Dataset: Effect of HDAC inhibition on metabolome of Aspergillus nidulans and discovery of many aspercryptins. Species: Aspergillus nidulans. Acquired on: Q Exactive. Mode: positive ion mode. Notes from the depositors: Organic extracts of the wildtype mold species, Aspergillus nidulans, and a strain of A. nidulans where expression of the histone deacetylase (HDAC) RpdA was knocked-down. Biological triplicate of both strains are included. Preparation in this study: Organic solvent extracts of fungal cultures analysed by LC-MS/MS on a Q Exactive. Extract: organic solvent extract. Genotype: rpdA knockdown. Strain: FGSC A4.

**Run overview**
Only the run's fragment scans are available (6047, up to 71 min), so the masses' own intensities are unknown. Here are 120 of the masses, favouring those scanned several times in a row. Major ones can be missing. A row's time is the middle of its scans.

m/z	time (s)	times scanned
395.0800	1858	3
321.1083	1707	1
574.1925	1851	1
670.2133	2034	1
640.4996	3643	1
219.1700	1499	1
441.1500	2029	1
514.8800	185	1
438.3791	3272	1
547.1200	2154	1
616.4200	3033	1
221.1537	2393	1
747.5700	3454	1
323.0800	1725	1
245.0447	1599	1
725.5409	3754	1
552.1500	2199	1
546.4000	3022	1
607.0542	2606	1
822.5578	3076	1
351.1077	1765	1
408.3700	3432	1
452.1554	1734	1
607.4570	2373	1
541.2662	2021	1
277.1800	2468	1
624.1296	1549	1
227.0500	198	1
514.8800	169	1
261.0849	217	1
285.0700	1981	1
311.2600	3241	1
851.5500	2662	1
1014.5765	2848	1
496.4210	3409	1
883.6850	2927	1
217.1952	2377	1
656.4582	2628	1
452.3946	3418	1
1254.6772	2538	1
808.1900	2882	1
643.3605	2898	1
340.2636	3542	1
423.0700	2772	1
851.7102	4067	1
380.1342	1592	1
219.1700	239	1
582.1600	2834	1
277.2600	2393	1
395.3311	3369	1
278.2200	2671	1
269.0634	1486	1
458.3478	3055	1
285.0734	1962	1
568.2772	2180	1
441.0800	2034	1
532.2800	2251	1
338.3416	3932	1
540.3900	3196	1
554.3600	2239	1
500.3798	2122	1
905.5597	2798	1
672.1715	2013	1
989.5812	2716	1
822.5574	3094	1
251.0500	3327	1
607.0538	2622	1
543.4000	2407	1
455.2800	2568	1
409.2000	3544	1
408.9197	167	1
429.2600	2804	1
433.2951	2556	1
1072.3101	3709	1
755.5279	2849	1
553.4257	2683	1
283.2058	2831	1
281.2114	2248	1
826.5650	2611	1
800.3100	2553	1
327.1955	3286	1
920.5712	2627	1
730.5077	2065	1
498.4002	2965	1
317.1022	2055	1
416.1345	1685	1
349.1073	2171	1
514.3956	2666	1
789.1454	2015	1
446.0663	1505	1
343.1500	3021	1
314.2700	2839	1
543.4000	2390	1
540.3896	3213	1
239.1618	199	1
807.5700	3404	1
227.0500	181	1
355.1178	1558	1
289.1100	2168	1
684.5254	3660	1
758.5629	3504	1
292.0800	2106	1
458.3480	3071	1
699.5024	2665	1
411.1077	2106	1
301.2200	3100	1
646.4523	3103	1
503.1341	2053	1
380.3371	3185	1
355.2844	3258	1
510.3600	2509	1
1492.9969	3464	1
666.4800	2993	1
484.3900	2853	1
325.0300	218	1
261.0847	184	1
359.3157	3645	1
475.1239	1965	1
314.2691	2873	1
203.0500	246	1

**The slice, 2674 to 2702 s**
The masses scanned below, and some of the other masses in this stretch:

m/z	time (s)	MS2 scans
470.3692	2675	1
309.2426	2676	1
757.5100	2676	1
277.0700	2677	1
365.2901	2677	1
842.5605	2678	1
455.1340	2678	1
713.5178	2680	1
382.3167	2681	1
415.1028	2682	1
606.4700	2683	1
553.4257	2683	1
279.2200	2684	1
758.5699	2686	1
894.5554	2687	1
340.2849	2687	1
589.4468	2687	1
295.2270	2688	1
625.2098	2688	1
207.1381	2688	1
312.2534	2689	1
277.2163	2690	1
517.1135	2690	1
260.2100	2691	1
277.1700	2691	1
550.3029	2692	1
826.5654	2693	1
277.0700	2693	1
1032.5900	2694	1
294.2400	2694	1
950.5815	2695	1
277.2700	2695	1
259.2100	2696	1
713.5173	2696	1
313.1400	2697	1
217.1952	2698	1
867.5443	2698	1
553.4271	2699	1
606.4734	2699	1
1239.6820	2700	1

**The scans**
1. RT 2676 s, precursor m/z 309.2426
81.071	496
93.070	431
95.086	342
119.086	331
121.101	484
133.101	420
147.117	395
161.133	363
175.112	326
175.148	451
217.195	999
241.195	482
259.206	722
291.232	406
The ion is C19H33O3+.
Fragment ions: m/z 81.071 C6H9+; m/z 93.070 C7H9+; m/z 95.086 C7H11+; m/z 119.086 C9H11+; m/z 121.101 C9H13+; m/z 133.101 C10H13+; m/z 147.117 C11H15+; m/z 161.133 C12H17+; m/z 175.148 C13H19+; m/z 217.195 C16H25+; m/z 241.195 C18H25+; m/z 259.206 C18H27O+; m/z 291.232 C19H31O2+

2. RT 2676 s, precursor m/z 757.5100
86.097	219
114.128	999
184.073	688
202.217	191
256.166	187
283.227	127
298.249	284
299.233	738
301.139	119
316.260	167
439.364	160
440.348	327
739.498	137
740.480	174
Fragments with one fitting formula: 114.128 C7H16N+, 86.097 C5H12N+. Ranked ion formulas (unconfirmed): C40H70N4NaO8+, score 0.15.

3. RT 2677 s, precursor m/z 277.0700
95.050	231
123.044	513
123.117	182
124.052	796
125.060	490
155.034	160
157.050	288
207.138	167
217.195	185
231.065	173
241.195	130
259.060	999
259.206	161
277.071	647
The ion is C14H13O6+.
Fragment ions: m/z 95.050 C6H7O+; m/z 123.044 C7H7O2+; m/z 124.052 C7H8O2+•; m/z 125.060 C7H9O2+; m/z 155.034 C7H7O4+; m/z 157.050 C7H9O4+; m/z 231.065 C13H11O4+; m/z 259.060 C14H11O5+; m/z 277.071 C14H13O6+ precursor

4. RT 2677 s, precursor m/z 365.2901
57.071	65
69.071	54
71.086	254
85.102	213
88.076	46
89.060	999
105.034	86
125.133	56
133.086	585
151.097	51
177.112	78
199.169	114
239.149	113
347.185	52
Level 3: related to the [M+H]+ ion of Laureth-5, CCCCCCCCCCCCOCCOCCOCCOCCOCCO, with -C3H6 (-42.0470 Da). Likely C19H40O6, observed as [M+H]+. Suggests C3H6 fewer (shorter chain). The scaffold is a hypothesis.
Fragment ions: m/z 57.071 C4H9+; m/z 69.071 C5H9+; m/z 71.086 C5H11+; m/z 85.102 C6H13+; m/z 89.060 C4H9O2+; m/z 133.086 C6H13O3+; m/z 151.097 C6H15O4+; m/z 177.112 C8H17O4+; m/z 239.149 C10H23O6+

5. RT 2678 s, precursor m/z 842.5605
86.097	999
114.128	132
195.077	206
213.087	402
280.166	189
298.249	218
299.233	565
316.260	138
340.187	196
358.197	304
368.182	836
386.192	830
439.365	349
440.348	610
Fragments with one fitting formula: 114.128 C7H16N+, 86.097 C5H12N+. Commonly read as 86.097 (leucine or isoleucine immonium), though other structures fit.

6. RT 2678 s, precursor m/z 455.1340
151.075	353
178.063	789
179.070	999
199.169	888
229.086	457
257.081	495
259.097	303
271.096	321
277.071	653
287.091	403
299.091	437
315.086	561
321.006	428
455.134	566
The ion is C24H23O9+.
Fragment ions: m/z 151.075 C9H11O2+; m/z 178.063 C10H10O3+•; m/z 179.070 C10H11O3+; m/z 229.086 C14H13O3+; m/z 257.081 C15H13O4+; m/z 259.097 C15H15O4+; m/z 271.096 C16H15O4+; m/z 277.071 C14H13O6+; m/z 287.091 C16H15O5+; m/z 299.091 C17H15O5+; m/z 315.086 C17H15O6+; m/z 455.134 C24H23O9+ precursor

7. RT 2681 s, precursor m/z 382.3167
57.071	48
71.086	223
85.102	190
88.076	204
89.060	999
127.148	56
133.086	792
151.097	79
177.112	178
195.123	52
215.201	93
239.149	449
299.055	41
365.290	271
Appears at about the same time as scan 4, and the two masses fit one molecule, C19H40O6, as [M+H]+ there and [M+NH4]+ here. That would make the ion C19H44NO6+.
Fragment ions: m/z 57.071 C4H9+; m/z 71.086 C5H11+; m/z 85.102 C6H13+; m/z 89.060 C4H9O2+; m/z 127.148 C9H19+; m/z 133.086 C6H13O3+; m/z 151.097 C6H15O4+; m/z 177.112 C8H17O4+; m/z 195.123 C8H19O5+; m/z 239.149 C10H23O6+; m/z 365.290 C19H41O6+

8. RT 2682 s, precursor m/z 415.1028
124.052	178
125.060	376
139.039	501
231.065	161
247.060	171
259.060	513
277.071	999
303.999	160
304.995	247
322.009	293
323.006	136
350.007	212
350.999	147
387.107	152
C21H19O9+; most likely C21H18O9 as [M+H]+. No structure assigned.
Fragment ions: m/z 124.052 C7H8O2+•; m/z 125.060 C7H9O2+; m/z 139.039 C7H7O3+; m/z 231.065 C13H11O4+; m/z 247.060 C13H11O5+; m/z 259.060 C14H11O5+; m/z 277.071 C14H13O6+; m/z 387.107 C20H19O8+

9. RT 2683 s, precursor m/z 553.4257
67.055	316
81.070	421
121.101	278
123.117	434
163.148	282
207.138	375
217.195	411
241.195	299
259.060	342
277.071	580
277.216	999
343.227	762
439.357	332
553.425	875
The ion is C36H57O4+.
Fragment ions: m/z 67.055 C5H7+; m/z 81.070 C6H9+; m/z 121.101 C9H13+; m/z 123.117 C9H15+; m/z 163.148 C12H19+; m/z 207.138 C13H19O2+; m/z 217.195 C16H25+; m/z 241.195 C18H25+; m/z 277.216 C18H29O2+; m/z 343.227 C22H31O3+; m/z 439.357 C30H47O2+; m/z 553.425 C36H57O4+ precursor

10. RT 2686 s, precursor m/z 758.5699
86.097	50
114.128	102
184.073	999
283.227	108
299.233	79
Fragments are those of a phosphatidylcholine. Mass fits PC 34:2, C42H80NO8P, as [M+H]+.
Fragment ions: m/z 86.097 C5H12N+; m/z 114.128 C7H16N+; m/z 184.073 C5H15NO4P+; m/z 283.227 C17H31O3+

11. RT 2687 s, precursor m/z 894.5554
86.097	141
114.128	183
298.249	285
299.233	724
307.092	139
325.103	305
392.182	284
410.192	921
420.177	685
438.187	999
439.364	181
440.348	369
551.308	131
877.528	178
Fragments with one fitting formula: 114.128 C7H16N+, 86.097 C5H12N+.

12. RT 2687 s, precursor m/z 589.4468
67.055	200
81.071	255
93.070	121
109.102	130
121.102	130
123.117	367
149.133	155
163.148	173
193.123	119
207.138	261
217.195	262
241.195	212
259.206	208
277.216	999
The ion is C36H61O6+.
Fragment ions: m/z 67.055 C5H7+; m/z 81.071 C6H9+; m/z 93.070 C7H9+; m/z 109.102 C8H13+; m/z 121.102 C9H13+; m/z 123.117 C9H15+; m/z 149.133 C11H17+; m/z 163.148 C12H19+; m/z 193.123 C12H17O2+; m/z 207.138 C13H19O2+; m/z 217.195 C16H25+; m/z 241.195 C18H25+; m/z 259.206 C18H27O+; m/z 277.216 C18H29O2+

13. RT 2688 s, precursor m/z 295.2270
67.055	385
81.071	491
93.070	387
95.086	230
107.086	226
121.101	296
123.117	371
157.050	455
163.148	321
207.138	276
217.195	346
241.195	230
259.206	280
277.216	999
The ion is C18H31O3+.
Fragment ions: m/z 67.055 C5H7+; m/z 81.071 C6H9+; m/z 93.070 C7H9+; m/z 95.086 C7H11+; m/z 107.086 C8H11+; m/z 121.101 C9H13+; m/z 123.117 C9H15+; m/z 163.148 C12H19+; m/z 207.138 C13H19O2+; m/z 217.195 C16H25+; m/z 241.195 C18H25+; m/z 259.206 C18H27O+; m/z 277.216 C18H29O2+

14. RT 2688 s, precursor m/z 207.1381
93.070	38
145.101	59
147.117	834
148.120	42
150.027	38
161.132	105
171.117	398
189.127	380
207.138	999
The ion is C13H19O2+.
Fragment ions: m/z 93.070 C7H9+; m/z 145.101 C11H13+; m/z 147.117 C11H15+; m/z 161.132 C12H17+; m/z 171.117 C13H15+; m/z 189.127 C13H17O+; m/z 207.138 C13H19O2+ precursor

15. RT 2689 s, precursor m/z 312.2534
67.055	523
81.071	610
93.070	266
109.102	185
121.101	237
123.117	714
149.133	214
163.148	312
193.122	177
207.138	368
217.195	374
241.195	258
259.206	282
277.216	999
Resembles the [M+NH4]+ spectrum of 2-(7-hydroxy-6-methyloctyl)-2H-furan-5-one (CC(O)C(C)CCCCCC1C=CC(=O)O1, m/z 244.1907); the precursor differs by +C5H8. So [M+NH4]+ of C18H30O3. The scaffold is a hypothesis.
Fragment ions: m/z 81.071 C6H9+; m/z 93.070 C7H9+; m/z 109.102 C8H13+; m/z 121.101 C9H13+; m/z 123.117 C9H15+; m/z 149.133 C11H17+; m/z 163.148 C12H19+; m/z 217.195 C16H25+; m/z 241.195 C18H25+; m/z 259.206 C18H27O+; m/z 277.216 C18H29O2+

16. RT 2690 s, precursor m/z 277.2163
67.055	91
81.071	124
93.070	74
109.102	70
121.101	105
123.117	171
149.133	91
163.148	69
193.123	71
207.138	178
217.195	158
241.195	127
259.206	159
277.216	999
The ion is C18H29O2+. May be an in-source fragment.
Fragment ions: m/z 67.055 C5H7+; m/z 81.071 C6H9+; m/z 93.070 C7H9+; m/z 109.102 C8H13+; m/z 121.101 C9H13+; m/z 123.117 C9H15+; m/z 149.133 C11H17+; m/z 163.148 C12H19+; m/z 193.123 C12H17O2+; m/z 207.138 C13H19O2+; m/z 217.195 C16H25+; m/z 241.195 C18H25+; m/z 259.206 C18H27O+; m/z 277.216 C18H29O2+ precursor

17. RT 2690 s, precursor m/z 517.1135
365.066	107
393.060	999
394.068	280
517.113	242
C28H21O10+; most likely C28H20O10 as [M+H]+. No structure assigned.
Fragment ions: m/z 365.066 C20H13O7+; m/z 393.060 C21H13O8+; m/z 517.113 C28H21O10+ precursor

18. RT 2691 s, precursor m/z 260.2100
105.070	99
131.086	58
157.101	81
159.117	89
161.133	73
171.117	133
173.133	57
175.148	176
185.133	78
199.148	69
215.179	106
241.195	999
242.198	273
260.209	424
No confident match or formula.

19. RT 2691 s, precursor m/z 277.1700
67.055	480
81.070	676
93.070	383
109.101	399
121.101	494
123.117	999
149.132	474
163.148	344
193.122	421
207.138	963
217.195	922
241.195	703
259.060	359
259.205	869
Mass differences fit HCl to 241.195. Fragments with one fitting formula: 149.132 C11H17+, 123.117 C9H15+, 121.101 C9H13+, 93.070 C7H9+, 81.070 C6H9+, 67.055 C5H7+.

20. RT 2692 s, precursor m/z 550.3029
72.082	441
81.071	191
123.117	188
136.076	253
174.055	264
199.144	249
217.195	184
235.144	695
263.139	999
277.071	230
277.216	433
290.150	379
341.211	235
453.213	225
Fragments with one fitting formula: 136.076 C8H10NO+, 123.117 C9H15+, 81.071 C6H9+, 72.082 C4H10N+. Commonly read as 136.076 (tyrosine immonium), though other structures fit.

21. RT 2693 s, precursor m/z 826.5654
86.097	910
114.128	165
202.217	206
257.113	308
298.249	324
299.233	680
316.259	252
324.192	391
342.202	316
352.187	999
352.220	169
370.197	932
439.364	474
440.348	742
Fragments with one fitting formula: 114.128 C7H16N+, 86.097 C5H12N+. Commonly read as 86.097 (leucine or isoleucine immonium), though other structures fit.

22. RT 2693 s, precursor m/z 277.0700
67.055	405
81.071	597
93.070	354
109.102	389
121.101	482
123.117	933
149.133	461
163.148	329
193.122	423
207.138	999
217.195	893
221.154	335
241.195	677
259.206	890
Ion formula probably C14H13O6+. The call may need more than this one scan.

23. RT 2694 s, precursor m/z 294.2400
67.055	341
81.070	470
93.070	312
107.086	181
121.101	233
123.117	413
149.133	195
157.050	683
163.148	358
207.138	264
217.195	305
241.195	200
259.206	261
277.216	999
Fragments with one fitting formula: 93.070 C7H9+, 81.070 C6H9+, 67.055 C5H7+.

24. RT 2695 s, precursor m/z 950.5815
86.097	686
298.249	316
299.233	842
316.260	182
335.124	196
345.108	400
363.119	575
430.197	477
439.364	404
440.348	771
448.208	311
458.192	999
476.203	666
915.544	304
Fragments with one fitting formula: 86.097 C5H12N+. Commonly read as 86.097 (leucine or isoleucine immonium), though other structures fit.

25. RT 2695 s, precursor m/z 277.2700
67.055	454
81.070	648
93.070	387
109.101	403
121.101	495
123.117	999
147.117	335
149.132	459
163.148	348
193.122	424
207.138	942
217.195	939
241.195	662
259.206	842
Fragments with one fitting formula: 67.055 C5H7+.

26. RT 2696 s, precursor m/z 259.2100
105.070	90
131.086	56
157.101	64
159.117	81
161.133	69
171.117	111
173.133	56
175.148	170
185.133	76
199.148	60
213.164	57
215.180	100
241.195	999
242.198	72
No confident match or formula.

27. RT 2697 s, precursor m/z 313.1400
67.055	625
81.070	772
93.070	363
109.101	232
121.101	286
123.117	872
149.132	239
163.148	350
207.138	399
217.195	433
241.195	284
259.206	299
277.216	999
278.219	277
Ion formula probably C14H21N2O6+. The call may need more than this one scan.
Fragment ions: m/z 67.055 C5H7+; m/z 81.070 C6H9+; m/z 93.070 C7H9+; m/z 109.101 C8H13+; m/z 121.101 C9H13+; m/z 123.117 C9H15+; m/z 149.132 C11H17+; m/z 163.148 C12H19+; m/z 207.138 C13H19O2+

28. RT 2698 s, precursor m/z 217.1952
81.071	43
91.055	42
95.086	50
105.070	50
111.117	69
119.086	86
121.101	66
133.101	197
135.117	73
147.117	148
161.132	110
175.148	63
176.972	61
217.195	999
The ion is C16H25+.
Fragment ions: m/z 81.071 C6H9+; m/z 91.055 C7H7+; m/z 95.086 C7H11+; m/z 105.070 C8H9+; m/z 111.117 C8H15+; m/z 119.086 C9H11+; m/z 121.101 C9H13+; m/z 133.101 C10H13+; m/z 135.117 C10H15+; m/z 147.117 C11H15+; m/z 161.132 C12H17+; m/z 175.148 C13H19+; m/z 217.195 C16H25+ precursor

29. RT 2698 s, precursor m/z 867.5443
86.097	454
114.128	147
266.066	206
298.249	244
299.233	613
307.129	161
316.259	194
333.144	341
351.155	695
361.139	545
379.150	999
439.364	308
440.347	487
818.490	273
Fragments with one fitting formula: 114.128 C7H16N+, 86.097 C5H12N+. Commonly read as 86.097 (leucine or isoleucine immonium), though other structures fit.

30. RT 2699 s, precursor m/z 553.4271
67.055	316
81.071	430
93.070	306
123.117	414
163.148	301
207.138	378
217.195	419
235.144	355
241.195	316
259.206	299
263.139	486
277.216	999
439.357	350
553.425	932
The ion is C36H57O4+.
Fragment ions: m/z 67.055 C5H7+; m/z 81.071 C6H9+; m/z 93.070 C7H9+; m/z 123.117 C9H15+; m/z 163.148 C12H19+; m/z 207.138 C13H19O2+; m/z 217.195 C16H25+; m/z 241.195 C18H25+; m/z 259.206 C18H27O+; m/z 277.216 C18H29O2+; m/z 439.357 C30H47O2+; m/z 553.425 C36H57O4+ precursor

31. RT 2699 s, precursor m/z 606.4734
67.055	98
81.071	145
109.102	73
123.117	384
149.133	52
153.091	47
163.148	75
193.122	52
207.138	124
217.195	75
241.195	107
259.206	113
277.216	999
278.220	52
Ion formula probably C36H64NO6+. This ion alone may not settle the call.
Fragment ions: m/z 67.055 C5H7+; m/z 81.071 C6H9+; m/z 109.102 C8H13+; m/z 123.117 C9H15+; m/z 149.133 C11H17+; m/z 153.091 C9H13O2+; m/z 163.148 C12H19+; m/z 193.122 C12H17O2+; m/z 207.138 C13H19O2+; m/z 217.195 C16H25+; m/z 241.195 C18H25+; m/z 259.206 C18H27O+; m/z 277.216 C18H29O2+

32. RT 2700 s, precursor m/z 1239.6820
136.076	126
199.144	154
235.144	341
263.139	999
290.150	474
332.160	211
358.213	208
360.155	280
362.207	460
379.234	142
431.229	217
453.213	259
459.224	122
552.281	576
C68H91N10O12+; most likely C34H45N5O6 as [2M+H]+. No structure assigned. This ion alone may not settle the call.
Fragment ions: m/z 136.076 C8H10NO+; m/z 199.144 C10H19N2O2+; m/z 235.144 C13H19N2O2+; m/z 290.150 C13H18N6O2+•; m/z 332.160 C15H20N6O3+•

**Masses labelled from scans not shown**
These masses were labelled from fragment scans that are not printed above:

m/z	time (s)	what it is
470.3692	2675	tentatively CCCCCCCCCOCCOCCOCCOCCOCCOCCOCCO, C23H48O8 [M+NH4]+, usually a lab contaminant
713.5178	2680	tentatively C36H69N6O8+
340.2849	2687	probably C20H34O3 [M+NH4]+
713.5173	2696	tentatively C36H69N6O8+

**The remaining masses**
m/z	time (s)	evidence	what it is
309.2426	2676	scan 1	C19H33O3+
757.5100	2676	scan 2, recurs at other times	not assigned (perhaps background, or a peak's tail)
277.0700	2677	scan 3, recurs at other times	C14H13O6+ (perhaps background, or a peak's tail)
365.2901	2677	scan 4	probably C19H40O6 [M+H]+
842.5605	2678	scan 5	not assigned
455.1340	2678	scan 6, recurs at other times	C24H23O9+ (perhaps background, or a peak's tail)
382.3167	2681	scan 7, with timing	probably [M+NH4]+ of the molecule that gives 365.2901 (C19H40O6)
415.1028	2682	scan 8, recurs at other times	probably C21H18O9 [M+H]+ (perhaps background, or a peak's tail)
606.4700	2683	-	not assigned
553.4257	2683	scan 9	C36H57O4+
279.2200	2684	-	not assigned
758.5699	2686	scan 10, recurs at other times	PC 34:2, C42H80NO8P [M+H]+ (perhaps background, or a peak's tail)
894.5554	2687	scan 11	not assigned
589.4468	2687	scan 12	C36H61O6+
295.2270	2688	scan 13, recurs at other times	C18H31O3+ (perhaps background, or a peak's tail)
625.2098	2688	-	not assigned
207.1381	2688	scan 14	C13H19O2+
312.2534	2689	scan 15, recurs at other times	probably C18H30O3 [M+NH4]+ (perhaps background, or a peak's tail)
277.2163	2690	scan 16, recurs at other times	C18H29O2+ (perhaps background, or a peak's tail)
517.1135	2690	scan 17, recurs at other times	probably C28H20O10 [M+H]+ (perhaps background, or a peak's tail)
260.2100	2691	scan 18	not assigned
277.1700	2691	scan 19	not assigned
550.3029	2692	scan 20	not assigned
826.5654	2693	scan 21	not assigned
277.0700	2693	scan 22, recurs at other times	tentatively C14H13O6+ (perhaps background, or a peak's tail)
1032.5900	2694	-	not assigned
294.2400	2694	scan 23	not assigned
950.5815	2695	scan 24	not assigned
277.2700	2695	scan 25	not assigned
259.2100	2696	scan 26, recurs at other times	not assigned (perhaps background, or a peak's tail)
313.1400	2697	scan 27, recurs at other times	tentatively C14H21N2O6+ (perhaps background, or a peak's tail)
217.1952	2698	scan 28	C16H25+
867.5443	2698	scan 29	not assigned
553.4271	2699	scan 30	C36H57O4+
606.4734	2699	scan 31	tentatively C36H64NO6+
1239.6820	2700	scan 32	probably C34H45N5O6 [2M+H]+

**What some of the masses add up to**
- At 2677 s, 2 masses probably come from one molecule, C19H40O6: 365.2901 [M+H]+ and 382.3167 [M+NH4]+.